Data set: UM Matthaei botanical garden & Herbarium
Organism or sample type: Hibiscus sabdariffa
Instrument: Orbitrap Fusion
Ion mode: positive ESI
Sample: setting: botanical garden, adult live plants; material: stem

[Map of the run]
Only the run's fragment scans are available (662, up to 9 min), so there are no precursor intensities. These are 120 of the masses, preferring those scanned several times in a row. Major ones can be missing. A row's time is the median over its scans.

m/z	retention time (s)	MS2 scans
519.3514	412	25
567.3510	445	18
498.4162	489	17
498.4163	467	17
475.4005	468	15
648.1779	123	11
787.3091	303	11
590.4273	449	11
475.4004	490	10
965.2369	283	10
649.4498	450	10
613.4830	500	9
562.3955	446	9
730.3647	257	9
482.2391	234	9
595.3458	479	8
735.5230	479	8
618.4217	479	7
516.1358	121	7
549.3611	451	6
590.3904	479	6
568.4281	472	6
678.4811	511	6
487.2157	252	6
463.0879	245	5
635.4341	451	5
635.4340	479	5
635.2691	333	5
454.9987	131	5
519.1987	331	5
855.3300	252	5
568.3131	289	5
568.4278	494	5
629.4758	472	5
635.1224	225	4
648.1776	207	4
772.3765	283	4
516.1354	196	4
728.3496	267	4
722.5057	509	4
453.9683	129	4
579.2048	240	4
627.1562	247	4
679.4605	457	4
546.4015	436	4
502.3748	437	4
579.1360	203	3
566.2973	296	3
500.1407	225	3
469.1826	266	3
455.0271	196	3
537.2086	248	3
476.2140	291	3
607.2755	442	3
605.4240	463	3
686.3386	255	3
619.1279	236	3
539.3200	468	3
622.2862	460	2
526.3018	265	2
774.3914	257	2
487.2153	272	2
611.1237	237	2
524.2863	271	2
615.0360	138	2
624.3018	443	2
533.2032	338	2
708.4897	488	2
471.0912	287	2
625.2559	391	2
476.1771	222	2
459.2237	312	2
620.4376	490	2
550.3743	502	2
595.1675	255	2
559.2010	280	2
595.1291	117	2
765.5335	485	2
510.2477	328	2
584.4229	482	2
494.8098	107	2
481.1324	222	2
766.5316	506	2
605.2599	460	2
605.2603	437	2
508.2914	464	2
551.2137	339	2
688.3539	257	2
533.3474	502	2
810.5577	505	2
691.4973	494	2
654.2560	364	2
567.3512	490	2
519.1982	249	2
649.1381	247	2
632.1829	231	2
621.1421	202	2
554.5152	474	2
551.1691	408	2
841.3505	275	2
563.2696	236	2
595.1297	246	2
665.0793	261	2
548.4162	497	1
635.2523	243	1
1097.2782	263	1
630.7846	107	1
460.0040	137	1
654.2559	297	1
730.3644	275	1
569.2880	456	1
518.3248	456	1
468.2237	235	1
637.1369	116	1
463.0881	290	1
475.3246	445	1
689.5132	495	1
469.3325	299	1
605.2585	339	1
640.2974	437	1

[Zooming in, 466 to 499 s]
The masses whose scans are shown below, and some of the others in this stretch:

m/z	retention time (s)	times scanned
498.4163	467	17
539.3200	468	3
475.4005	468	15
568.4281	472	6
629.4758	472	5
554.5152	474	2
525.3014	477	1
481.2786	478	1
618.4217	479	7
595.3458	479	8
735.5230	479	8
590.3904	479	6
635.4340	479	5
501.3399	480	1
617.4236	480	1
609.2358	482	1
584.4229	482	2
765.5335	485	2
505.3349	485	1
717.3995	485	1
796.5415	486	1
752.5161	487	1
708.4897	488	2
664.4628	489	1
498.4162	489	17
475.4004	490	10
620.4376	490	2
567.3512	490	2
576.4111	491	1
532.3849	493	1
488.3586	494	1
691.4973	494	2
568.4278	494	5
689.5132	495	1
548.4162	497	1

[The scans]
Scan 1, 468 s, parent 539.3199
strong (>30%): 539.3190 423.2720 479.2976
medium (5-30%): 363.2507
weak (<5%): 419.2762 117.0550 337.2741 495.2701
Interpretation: Ion C27H48NaO9+, likely [M+Na]+ of C27H48O9; structure open. Confidence 0.99. Likely class: Carboxylic acids and derivatives.
Peak formulas, by exact mass:
363.2507: C20H36NaO4+ loss of C7H12O5
419.2762: C23H40NaO5+ loss of C4H8O4
423.2720: C22H40NaO6+ loss of C5H8O3
479.2976: C25H44NaO7+ loss of C2H4O2
539.3190: precursor
Candidates for C27H48O9 [M+Na]+, with the chance of each:
CCCCCCCCCCCC(CCCC(CC(=O)OC(CO)COC(C)=O)OC(C)=O)OC(C)=O 0.12
CCCCCCCCCCC(CCCCC(CC(=O)OC(CO)COC(C)=O)OC(C)=O)OC(C)=O (in silico) 0.04
none of these 0.84

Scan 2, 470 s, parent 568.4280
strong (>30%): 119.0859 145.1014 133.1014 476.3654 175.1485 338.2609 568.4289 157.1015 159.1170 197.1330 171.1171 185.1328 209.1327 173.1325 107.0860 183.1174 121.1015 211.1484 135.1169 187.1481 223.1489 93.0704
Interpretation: Small ions: 173.1325 C13H17+, 171.1171 C13H15+, 159.1170 C12H15+, 157.1015 C12H13+, 145.1014 C11H13+, 135.1169 C10H15+, 133.1014 C10H13+, 121.1015 C9H13+, 119.0859 C9H11+, 107.0860 C8H11+, 93.0704 C7H9+. Tentative formulas, best first: C36H59NO2P+, score 0.14.

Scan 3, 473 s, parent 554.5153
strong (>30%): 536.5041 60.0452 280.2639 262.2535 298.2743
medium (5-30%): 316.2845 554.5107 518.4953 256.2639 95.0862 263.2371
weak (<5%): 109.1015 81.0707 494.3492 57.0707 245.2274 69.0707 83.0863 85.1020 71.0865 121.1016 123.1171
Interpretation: Ion C34H68NO4+, likely [M+H]+ of C34H67NO4; structure open. Confidence 0.98. Likely class: Sphingolipids.
Peak formulas, by exact mass:
60.0452: C2H6NO+
95.0862: C7H11+
109.1015: C8H13+
256.2639: C16H34NO+
262.2535: C18H32N+
263.2371: C18H31O+
280.2639: C18H34NO+
298.2743: C18H36NO2+
316.2845: C18H38NO3+
518.4953: C34H64NO2+ loss of 2 H2O
536.5041: C34H66NO3+ loss of H2O
554.5107: precursor

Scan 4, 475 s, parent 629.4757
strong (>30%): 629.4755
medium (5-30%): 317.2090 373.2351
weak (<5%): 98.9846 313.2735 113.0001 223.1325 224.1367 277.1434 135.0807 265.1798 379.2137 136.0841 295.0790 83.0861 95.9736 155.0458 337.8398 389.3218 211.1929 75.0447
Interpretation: Tentative composition C37H66NaO6+.
Peak formulas, by exact mass:
75.0447: C3H7O2+
83.0861: C6H11+
135.0807: C9H11O+
223.1325: C13H19O3+
265.1798: C16H25O3+
277.1434: C16H21O4+
313.2735: C19H37O3+
317.2090: C18H30NaO3+
373.2351: C21H34NaO4+
629.4755: precursor

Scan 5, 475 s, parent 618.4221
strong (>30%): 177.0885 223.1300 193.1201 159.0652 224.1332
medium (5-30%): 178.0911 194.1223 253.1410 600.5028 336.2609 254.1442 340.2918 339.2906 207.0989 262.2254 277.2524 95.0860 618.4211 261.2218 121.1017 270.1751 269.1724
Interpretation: Small ions: 121.1017 C9H13+, 95.0860 C7H11+.

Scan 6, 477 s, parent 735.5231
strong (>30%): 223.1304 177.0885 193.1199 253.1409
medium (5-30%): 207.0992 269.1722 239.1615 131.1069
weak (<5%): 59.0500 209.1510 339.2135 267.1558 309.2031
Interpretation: Small ions: 131.1069 C7H15O2+. Tentative formulas, best first: C37H76NaO12+, score 0.25.

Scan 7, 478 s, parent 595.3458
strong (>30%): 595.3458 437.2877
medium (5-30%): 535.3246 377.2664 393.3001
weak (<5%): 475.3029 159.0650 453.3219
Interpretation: Ion C30H52NaO10+, likely [M+Na]+ of C30H52O10; structure open. Confidence 1.00. Likely class: Carboxylic acids and derivatives.
Peak formulas, by exact mass:
159.0650: C7H11O4+
377.2664: C21H38NaO4+
393.3001: C24H41O4+
437.2877: C23H42NaO6+ loss of C7H10O4
475.3029: C26H44NaO6+ loss of C4H8O4
535.3246: C28H48NaO8+ loss of C2H4O2
595.3458: precursor

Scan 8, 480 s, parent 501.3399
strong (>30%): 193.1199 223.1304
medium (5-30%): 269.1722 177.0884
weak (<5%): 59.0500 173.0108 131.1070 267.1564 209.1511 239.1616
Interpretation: Tentative formulas, best first: C25H50NaO8+, score 0.34.

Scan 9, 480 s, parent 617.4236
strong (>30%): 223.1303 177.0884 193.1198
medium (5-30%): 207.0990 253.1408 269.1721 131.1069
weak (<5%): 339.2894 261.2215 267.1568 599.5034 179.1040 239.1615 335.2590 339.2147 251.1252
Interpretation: Small ions: 131.1069 C7H15O2+.

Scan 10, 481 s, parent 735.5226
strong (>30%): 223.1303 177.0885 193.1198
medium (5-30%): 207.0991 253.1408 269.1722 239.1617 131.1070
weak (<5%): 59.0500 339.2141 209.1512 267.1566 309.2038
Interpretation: Small ions: 131.1070 C7H15O2+. Tentative formulas, best first: C37H76NaO12+, score 0.09.

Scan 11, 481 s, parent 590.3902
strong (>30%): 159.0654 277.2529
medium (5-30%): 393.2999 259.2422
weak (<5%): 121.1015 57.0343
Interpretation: Comes out with scan 7, and the two masses fit one molecule, C30H52O10, as [M+Na]+ there and [M+NH4]+ here. So this ion is probably C30H56NO10+.
Peak formulas, by exact mass:
159.0654: C7H11O4+
259.2422: C19H31+
277.2529: C19H33O+
393.2999: C24H41O4+ loss of C6H15NO6

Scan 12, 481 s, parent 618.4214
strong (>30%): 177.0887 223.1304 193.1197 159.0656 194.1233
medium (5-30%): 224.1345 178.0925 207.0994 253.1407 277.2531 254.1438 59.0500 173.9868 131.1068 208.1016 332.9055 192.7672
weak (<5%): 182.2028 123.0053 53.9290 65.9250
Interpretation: Tentative composition C32H60NO10+. This ion alone may not settle the call. Some main peaks are unassigned, so the spectrum may be mixed.

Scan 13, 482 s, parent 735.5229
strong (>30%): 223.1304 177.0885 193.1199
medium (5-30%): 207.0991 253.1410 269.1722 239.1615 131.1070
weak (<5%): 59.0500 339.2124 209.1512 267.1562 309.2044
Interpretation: Small ions: 131.1070 C7H15O2+. Tentative formulas, best first: C37H76NaO12+, score 0.21.

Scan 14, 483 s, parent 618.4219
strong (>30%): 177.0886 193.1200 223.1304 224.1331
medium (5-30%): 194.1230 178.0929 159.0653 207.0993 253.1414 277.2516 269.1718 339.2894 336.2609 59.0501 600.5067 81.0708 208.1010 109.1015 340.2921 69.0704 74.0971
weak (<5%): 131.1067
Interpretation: Tentative composition C32H60NO10+. This ion alone may not settle the call. Some main peaks are unassigned, so the spectrum may be mixed.

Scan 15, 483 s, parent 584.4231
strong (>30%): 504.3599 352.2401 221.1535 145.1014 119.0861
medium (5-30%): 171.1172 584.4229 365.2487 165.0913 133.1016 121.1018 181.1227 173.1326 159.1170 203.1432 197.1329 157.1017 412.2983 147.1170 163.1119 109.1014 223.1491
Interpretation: Small ions: 173.1326 C13H17+, 171.1172 C13H15+, 163.1119 C11H15O+, 159.1170 C12H15+, 157.1017 C12H13+, 147.1170 C11H15+, 145.1014 C11H13+, 133.1016 C10H13+, 121.1018 C9H13+, 119.0861 C9H11+, 109.1014 C8H13+. Tentative formulas, best first: C36H59NO3P+, score 0.09.

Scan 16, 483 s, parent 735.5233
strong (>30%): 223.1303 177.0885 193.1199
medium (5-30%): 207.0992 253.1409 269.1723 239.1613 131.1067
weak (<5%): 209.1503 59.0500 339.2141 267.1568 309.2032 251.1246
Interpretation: Tentative formulas, best first: C37H76NaO12+, score 0.16.

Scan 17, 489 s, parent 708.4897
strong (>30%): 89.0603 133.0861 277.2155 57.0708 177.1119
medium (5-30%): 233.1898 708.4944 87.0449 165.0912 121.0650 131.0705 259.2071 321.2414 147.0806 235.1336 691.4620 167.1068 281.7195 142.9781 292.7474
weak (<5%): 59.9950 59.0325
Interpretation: Likely Octoxynol-11, CC(C)(C)CC(C)(C)c1ccc(OCCOCCOCCOCCOCCOCCOCCOCCOCCOCCOCCO)cc1 (C36H66O12, [M+NH4]+). Confidence 0.74. Likely class: Benzene and substituted derivatives.
Peak formulas, by exact mass:
57.0708: C4H9+ from *C(C)(C)C
87.0449: C4H7O2+
89.0603: C4H9O2+ from *CCOCCO
121.0650: C8H9O+
131.0705: C6H11O3+
133.0861: C6H13O3+ from *CCOCCOCCO
147.0806: C10H11O+
165.0912: C10H13O2+
167.1068: C10H15O2+
177.1119: C8H17O4+ from *CCOCCOCCOCCO
233.1898: C16H25O+ from *CCOc1ccc(C(C)(C)CC(C)(C)C)cc1
235.1336: C14H19O3+
259.2071: C18H27O+
277.2155: C18H29O2+ from *CCOCCOc1ccc(C(C)(C)CC(C)(C)C)cc1
321.2414: C20H33O3+ from *CCOCCOCCOc1ccc(C(C)(C)CC(C)(C)C)cc1
691.4620: C36H67O12+ loss of NH3
708.4944: precursor
Candidates for C36H66O12 [M+NH4]+, with the chance of each:
Octoxynol-11, CC(C)(C)CC(C)(C)c1ccc(OCCOCCOCCOCCOCCOCCOCCOCCOCCOCCOCCO)cc1 0.74
CCCCCCCCc1ccc(OCCOCCOCCOCCOCCOCCOCCOCCOCCOCCOCCO)cc1 0.03
none of these 0.23

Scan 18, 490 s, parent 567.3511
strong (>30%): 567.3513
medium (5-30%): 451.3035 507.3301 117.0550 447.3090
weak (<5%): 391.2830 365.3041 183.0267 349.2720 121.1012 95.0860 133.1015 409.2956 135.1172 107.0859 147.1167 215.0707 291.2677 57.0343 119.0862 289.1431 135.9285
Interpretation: Ion C29H52NaO9+, likely [M+Na]+ of C29H52O9; structure open. Confidence 0.96. Likely class: Carboxylic acids and derivatives.
Peak formulas, by exact mass:
117.0550: C5H9O3+
121.1012: C9H13+
183.0267: C6H8NaO5+
349.2720: C20H38NaO3+
507.3301: C27H48NaO7+ loss of C2H4O2
567.3513: precursor
Candidates for C29H52O9 [M+Na]+, with the chance of each:
CCCCCCCCCCCCC(CCCCC(CC(=O)OC(CO)COC(C)=O)OC(C)=O)OC(C)=O 0.17
CCCCCCCCCCCCCCC(CCC(CC(=O)OC(CO)COC(C)=O)OC(C)=O)OC(C)=O 0.15
CCCCCCCCCCCC(CCCCCC(CC(=O)OC(CO)COC(C)=O)OC(C)=O)OC(C)=O 0.12
CCCCCCCCCCCCCC(CCCC(CC(=O)OC(CO)COC(C)=O)OC(C)=O)OC(C)=O 0.12
CCCCCCCCCCCCCCC(CCC(CC(=O)OCC(O)COC(C)=O)OC(C)=O)OC(C)=O 0.03
none of these 0.41

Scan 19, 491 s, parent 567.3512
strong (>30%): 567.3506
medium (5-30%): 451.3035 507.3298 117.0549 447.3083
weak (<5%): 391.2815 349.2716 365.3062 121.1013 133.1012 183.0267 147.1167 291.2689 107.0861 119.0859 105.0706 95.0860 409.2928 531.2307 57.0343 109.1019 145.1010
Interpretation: Ion C29H52NaO9+, likely [M+Na]+ of C29H52O9; structure open. Confidence 0.96. Likely class: Carboxylic acids and derivatives.
Peak formulas, by exact mass:
117.0549: C5H9O3+
121.1013: C9H13+
133.1012: C10H13+
147.1167: C11H15+
183.0267: C6H8NaO5+
291.2689: C20H35O+
349.2716: C20H38NaO3+
365.3062: C23H41O3+
391.2815: C22H40NaO4+ loss of C7H12O5
447.3083: C25H44NaO5+ loss of C4H8O4
507.3298: C27H48NaO7+ loss of C2H4O2
567.3506: precursor
Candidates for C29H52O9 [M+Na]+, with the chance of each:
CCCCCCCCCCCCC(CCCCC(CC(=O)OC(CO)COC(C)=O)OC(C)=O)OC(C)=O 0.17
CCCCCCCCCCCCCCC(CCC(CC(=O)OC(CO)COC(C)=O)OC(C)=O)OC(C)=O 0.15
CCCCCCCCCCCC(CCCCCC(CC(=O)OC(CO)COC(C)=O)OC(C)=O)OC(C)=O 0.12
CCCCCCCCCCCCCC(CCCC(CC(=O)OC(CO)COC(C)=O)OC(C)=O)OC(C)=O 0.12
CCCCCCCCCCCCCCC(CCC(CC(=O)OCC(O)COC(C)=O)OC(C)=O)OC(C)=O 0.03
none of these 0.41

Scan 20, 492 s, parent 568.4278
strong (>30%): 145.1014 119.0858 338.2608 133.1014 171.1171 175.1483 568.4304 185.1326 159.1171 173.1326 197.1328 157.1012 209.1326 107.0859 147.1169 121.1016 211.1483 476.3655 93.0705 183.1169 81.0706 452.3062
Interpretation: Small ions: 173.1326 C13H17+, 171.1171 C13H15+, 159.1171 C12H15+, 157.1012 C12H13+, 147.1169 C11H15+, 145.1014 C11H13+, 133.1014 C10H13+, 121.1016 C9H13+, 119.0858 C9H11+, 107.0859 C8H11+, 93.0705 C7H9+, 81.0706 C6H9+. Tentative formulas, best first: C36H59NO2P+, score 0.13.

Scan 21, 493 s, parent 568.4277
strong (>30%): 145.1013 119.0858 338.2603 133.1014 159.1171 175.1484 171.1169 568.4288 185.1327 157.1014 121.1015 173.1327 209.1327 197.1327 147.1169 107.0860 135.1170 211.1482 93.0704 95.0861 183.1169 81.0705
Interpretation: Small ions: 173.1327 C13H17+, 171.1169 C13H15+, 159.1171 C12H15+, 157.1014 C12H13+, 147.1169 C11H15+, 145.1013 C11H13+, 135.1170 C10H15+, 133.1014 C10H13+, 121.1015 C9H13+, 119.0858 C9H11+, 107.0860 C8H11+, 95.0861 C7H11+, 93.0704 C7H9+, 81.0705 C6H9+. Tentative formulas, best first: C36H59NO2P+, score 0.14.

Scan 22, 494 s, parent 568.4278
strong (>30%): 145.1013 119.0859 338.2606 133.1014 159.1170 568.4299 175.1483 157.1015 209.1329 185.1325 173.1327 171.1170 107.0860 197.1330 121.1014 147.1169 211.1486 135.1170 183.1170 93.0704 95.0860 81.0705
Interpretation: Small ions: 173.1327 C13H17+, 171.1170 C13H15+, 159.1170 C12H15+, 157.1015 C12H13+, 147.1169 C11H15+, 145.1013 C11H13+, 135.1170 C10H15+, 133.1014 C10H13+, 121.1014 C9H13+, 119.0859 C9H11+, 107.0860 C8H11+, 95.0860 C7H11+, 93.0704 C7H9+, 81.0705 C6H9+. Tentative formulas, best first: C36H59NO2P+, score 0.14.

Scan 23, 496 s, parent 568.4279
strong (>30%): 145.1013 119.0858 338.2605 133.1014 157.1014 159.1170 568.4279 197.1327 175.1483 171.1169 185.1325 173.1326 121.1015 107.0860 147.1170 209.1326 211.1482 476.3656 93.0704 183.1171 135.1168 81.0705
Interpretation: Small ions: 173.1326 C13H17+, 171.1169 C13H15+, 159.1170 C12H15+, 157.1014 C12H13+, 147.1170 C11H15+, 145.1013 C11H13+, 135.1168 C10H15+, 133.1014 C10H13+, 121.1015 C9H13+, 119.0858 C9H11+, 107.0860 C8H11+, 93.0704 C7H9+, 81.0705 C6H9+. Tentative formulas, best first: C36H59NO2P+, score 0.13.

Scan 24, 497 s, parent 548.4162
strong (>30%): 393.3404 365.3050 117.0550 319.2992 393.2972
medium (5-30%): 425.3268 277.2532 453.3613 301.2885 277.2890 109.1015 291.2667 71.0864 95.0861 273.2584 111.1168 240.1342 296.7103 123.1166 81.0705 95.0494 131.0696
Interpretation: Small ions: 123.1166 C9H15+, 117.0550 C5H9O3+, 111.1168 C8H15+, 109.1015 C8H13+, 95.0861 C7H11+, 95.0494 C6H7O+, 81.0705 C6H9+, 71.0864 C5H11+.

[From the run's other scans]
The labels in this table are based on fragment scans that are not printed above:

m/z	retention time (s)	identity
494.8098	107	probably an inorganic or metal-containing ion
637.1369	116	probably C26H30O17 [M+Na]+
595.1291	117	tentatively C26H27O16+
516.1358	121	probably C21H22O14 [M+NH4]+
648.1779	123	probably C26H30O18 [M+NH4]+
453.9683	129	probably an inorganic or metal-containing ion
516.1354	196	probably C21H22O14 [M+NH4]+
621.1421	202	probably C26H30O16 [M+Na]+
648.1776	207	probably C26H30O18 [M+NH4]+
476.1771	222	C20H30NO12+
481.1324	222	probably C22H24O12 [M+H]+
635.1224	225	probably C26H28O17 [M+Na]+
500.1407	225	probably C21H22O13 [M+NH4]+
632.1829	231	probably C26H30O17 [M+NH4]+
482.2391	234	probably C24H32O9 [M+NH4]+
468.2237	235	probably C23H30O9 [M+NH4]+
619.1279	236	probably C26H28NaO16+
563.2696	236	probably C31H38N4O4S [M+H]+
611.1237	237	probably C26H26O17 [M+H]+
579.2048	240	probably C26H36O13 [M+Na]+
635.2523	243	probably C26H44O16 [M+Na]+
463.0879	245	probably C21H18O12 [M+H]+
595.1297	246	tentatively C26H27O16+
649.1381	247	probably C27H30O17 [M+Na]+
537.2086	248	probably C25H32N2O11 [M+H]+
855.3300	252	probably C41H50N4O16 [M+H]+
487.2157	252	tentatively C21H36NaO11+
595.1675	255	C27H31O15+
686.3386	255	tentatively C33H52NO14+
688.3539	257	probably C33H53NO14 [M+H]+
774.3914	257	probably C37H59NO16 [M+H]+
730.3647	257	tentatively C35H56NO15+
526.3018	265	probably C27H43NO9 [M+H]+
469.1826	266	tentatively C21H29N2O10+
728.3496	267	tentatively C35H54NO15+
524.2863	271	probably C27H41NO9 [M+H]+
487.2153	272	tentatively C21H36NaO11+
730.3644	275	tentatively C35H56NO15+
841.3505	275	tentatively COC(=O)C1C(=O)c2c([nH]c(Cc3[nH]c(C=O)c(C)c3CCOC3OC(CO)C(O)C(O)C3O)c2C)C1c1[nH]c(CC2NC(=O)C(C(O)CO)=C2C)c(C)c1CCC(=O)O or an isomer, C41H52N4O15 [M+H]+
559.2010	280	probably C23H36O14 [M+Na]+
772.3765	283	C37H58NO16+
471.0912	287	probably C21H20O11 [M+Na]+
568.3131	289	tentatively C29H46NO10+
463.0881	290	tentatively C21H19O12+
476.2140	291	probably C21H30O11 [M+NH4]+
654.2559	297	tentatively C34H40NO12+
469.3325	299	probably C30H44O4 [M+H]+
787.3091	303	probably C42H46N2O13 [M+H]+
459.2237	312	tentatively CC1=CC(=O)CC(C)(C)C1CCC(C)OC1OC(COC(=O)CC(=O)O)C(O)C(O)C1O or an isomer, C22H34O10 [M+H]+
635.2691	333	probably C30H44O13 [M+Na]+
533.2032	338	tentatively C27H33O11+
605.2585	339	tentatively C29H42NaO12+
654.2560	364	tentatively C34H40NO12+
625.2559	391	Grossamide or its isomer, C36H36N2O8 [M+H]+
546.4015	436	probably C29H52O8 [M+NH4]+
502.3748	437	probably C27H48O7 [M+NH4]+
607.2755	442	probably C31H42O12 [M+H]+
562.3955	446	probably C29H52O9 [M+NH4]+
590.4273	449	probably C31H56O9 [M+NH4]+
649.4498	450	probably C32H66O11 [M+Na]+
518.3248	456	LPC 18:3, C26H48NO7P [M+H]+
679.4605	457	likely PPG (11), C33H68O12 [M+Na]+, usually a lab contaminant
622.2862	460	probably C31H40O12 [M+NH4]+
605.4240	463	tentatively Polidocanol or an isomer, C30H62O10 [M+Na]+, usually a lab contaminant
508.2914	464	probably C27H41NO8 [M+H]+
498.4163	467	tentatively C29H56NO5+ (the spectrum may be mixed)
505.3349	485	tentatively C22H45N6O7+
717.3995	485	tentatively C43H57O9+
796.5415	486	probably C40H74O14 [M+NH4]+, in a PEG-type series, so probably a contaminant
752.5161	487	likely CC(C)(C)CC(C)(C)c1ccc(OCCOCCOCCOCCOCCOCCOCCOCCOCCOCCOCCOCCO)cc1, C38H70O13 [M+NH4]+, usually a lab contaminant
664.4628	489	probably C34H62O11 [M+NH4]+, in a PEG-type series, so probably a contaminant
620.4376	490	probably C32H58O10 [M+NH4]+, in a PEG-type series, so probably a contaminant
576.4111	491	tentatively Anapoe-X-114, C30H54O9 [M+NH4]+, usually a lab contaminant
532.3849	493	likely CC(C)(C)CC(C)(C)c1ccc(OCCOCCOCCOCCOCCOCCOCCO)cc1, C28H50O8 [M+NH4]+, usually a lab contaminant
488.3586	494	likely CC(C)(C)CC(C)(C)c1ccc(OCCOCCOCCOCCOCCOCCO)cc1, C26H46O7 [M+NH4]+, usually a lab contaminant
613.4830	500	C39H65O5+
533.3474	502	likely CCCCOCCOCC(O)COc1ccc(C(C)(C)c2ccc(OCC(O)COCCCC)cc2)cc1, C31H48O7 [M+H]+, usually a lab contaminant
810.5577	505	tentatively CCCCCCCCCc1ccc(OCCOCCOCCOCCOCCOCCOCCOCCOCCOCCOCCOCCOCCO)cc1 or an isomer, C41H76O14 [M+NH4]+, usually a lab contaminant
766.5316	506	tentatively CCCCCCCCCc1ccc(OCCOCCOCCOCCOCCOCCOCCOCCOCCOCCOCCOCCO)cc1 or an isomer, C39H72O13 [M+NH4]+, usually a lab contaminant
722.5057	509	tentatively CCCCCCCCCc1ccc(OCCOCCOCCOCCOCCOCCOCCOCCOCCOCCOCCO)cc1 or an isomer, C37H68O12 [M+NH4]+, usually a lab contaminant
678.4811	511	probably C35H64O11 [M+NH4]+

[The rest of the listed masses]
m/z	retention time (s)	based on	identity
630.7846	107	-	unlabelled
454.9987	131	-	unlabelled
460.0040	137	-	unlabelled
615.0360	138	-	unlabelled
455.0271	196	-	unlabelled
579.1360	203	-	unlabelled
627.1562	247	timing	probably [M+H]+ of the molecule that gives 649.1381 (C27H30O17)
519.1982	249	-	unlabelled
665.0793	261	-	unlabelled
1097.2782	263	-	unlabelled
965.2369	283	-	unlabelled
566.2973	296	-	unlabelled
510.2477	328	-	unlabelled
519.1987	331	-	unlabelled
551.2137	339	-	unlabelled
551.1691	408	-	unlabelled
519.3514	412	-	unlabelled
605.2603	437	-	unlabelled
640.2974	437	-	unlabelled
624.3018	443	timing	probably [M+NH4]+ of the molecule that gives 607.2755 (C31H42O12)
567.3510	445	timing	probably [M+Na]+ of the molecule that gives 562.3955 (C29H52O9)
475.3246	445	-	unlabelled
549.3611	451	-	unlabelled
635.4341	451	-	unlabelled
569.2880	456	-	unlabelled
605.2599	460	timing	probably [M+H]+ of the molecule that gives 622.2862 (C31H40O12)
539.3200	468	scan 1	probably C27H48O9 [M+Na]+
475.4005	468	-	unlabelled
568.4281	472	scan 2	unlabelled
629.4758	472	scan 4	tentatively C37H66NaO6+
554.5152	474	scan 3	probably C34H67NO4 [M+H]+
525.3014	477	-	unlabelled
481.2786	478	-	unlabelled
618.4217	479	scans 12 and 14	tentatively C32H60NO10+ (the spectrum may be mixed)
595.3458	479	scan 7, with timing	probably [M+Na]+ of the molecule that gives 590.3904 (C30H52O10)
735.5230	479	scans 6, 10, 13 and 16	unlabelled
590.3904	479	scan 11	probably C30H52O10 [M+NH4]+
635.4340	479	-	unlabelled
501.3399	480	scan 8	unlabelled
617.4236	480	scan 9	unlabelled
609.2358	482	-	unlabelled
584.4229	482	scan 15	unlabelled
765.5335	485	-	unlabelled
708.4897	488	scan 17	likely Octoxynol-11, C36H66O12 [M+NH4]+, usually a lab contaminant
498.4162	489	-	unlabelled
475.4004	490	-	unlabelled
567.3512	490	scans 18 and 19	probably C29H52O9 [M+Na]+
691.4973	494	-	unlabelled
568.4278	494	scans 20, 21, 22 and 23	unlabelled
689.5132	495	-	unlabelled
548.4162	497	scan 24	unlabelled
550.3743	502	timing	probably [M+NH4]+ of the molecule that gives 533.3474 (C31H48O7), usually a lab contaminant

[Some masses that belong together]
- At 247 s, 2 masses probably come from one molecule, C27H30O17: 649.1381 [M+Na]+ and 627.1562 [M+H]+.
- At 442 s, 2 masses probably come from one molecule, C31H42O12: 607.2755 [M+H]+ and 624.3018 [M+NH4]+.
- At 446 s, 2 masses probably come from one molecule, C29H52O9: 562.3955 [M+NH4]+ and 567.3510 [M+Na]+.
- At 460 s, 2 masses probably come from one molecule, C31H40O12: 622.2862 [M+NH4]+ and 605.2599 [M+H]+.
- At 479 s, 2 masses probably come from one molecule, C30H52O10: 590.3904 [M+NH4]+ and 595.3458 [M+Na]+.
- At 502 s, 2 masses probably come from one molecule, likely CCCCOCCOCC(O)COc1ccc(C(C)(C)c2ccc(OCC(O)COCCCC)cc2)cc1 (C31H48O7), usually a lab contaminant: 533.3474 [M+H]+ and 550.3743 [M+NH4]+.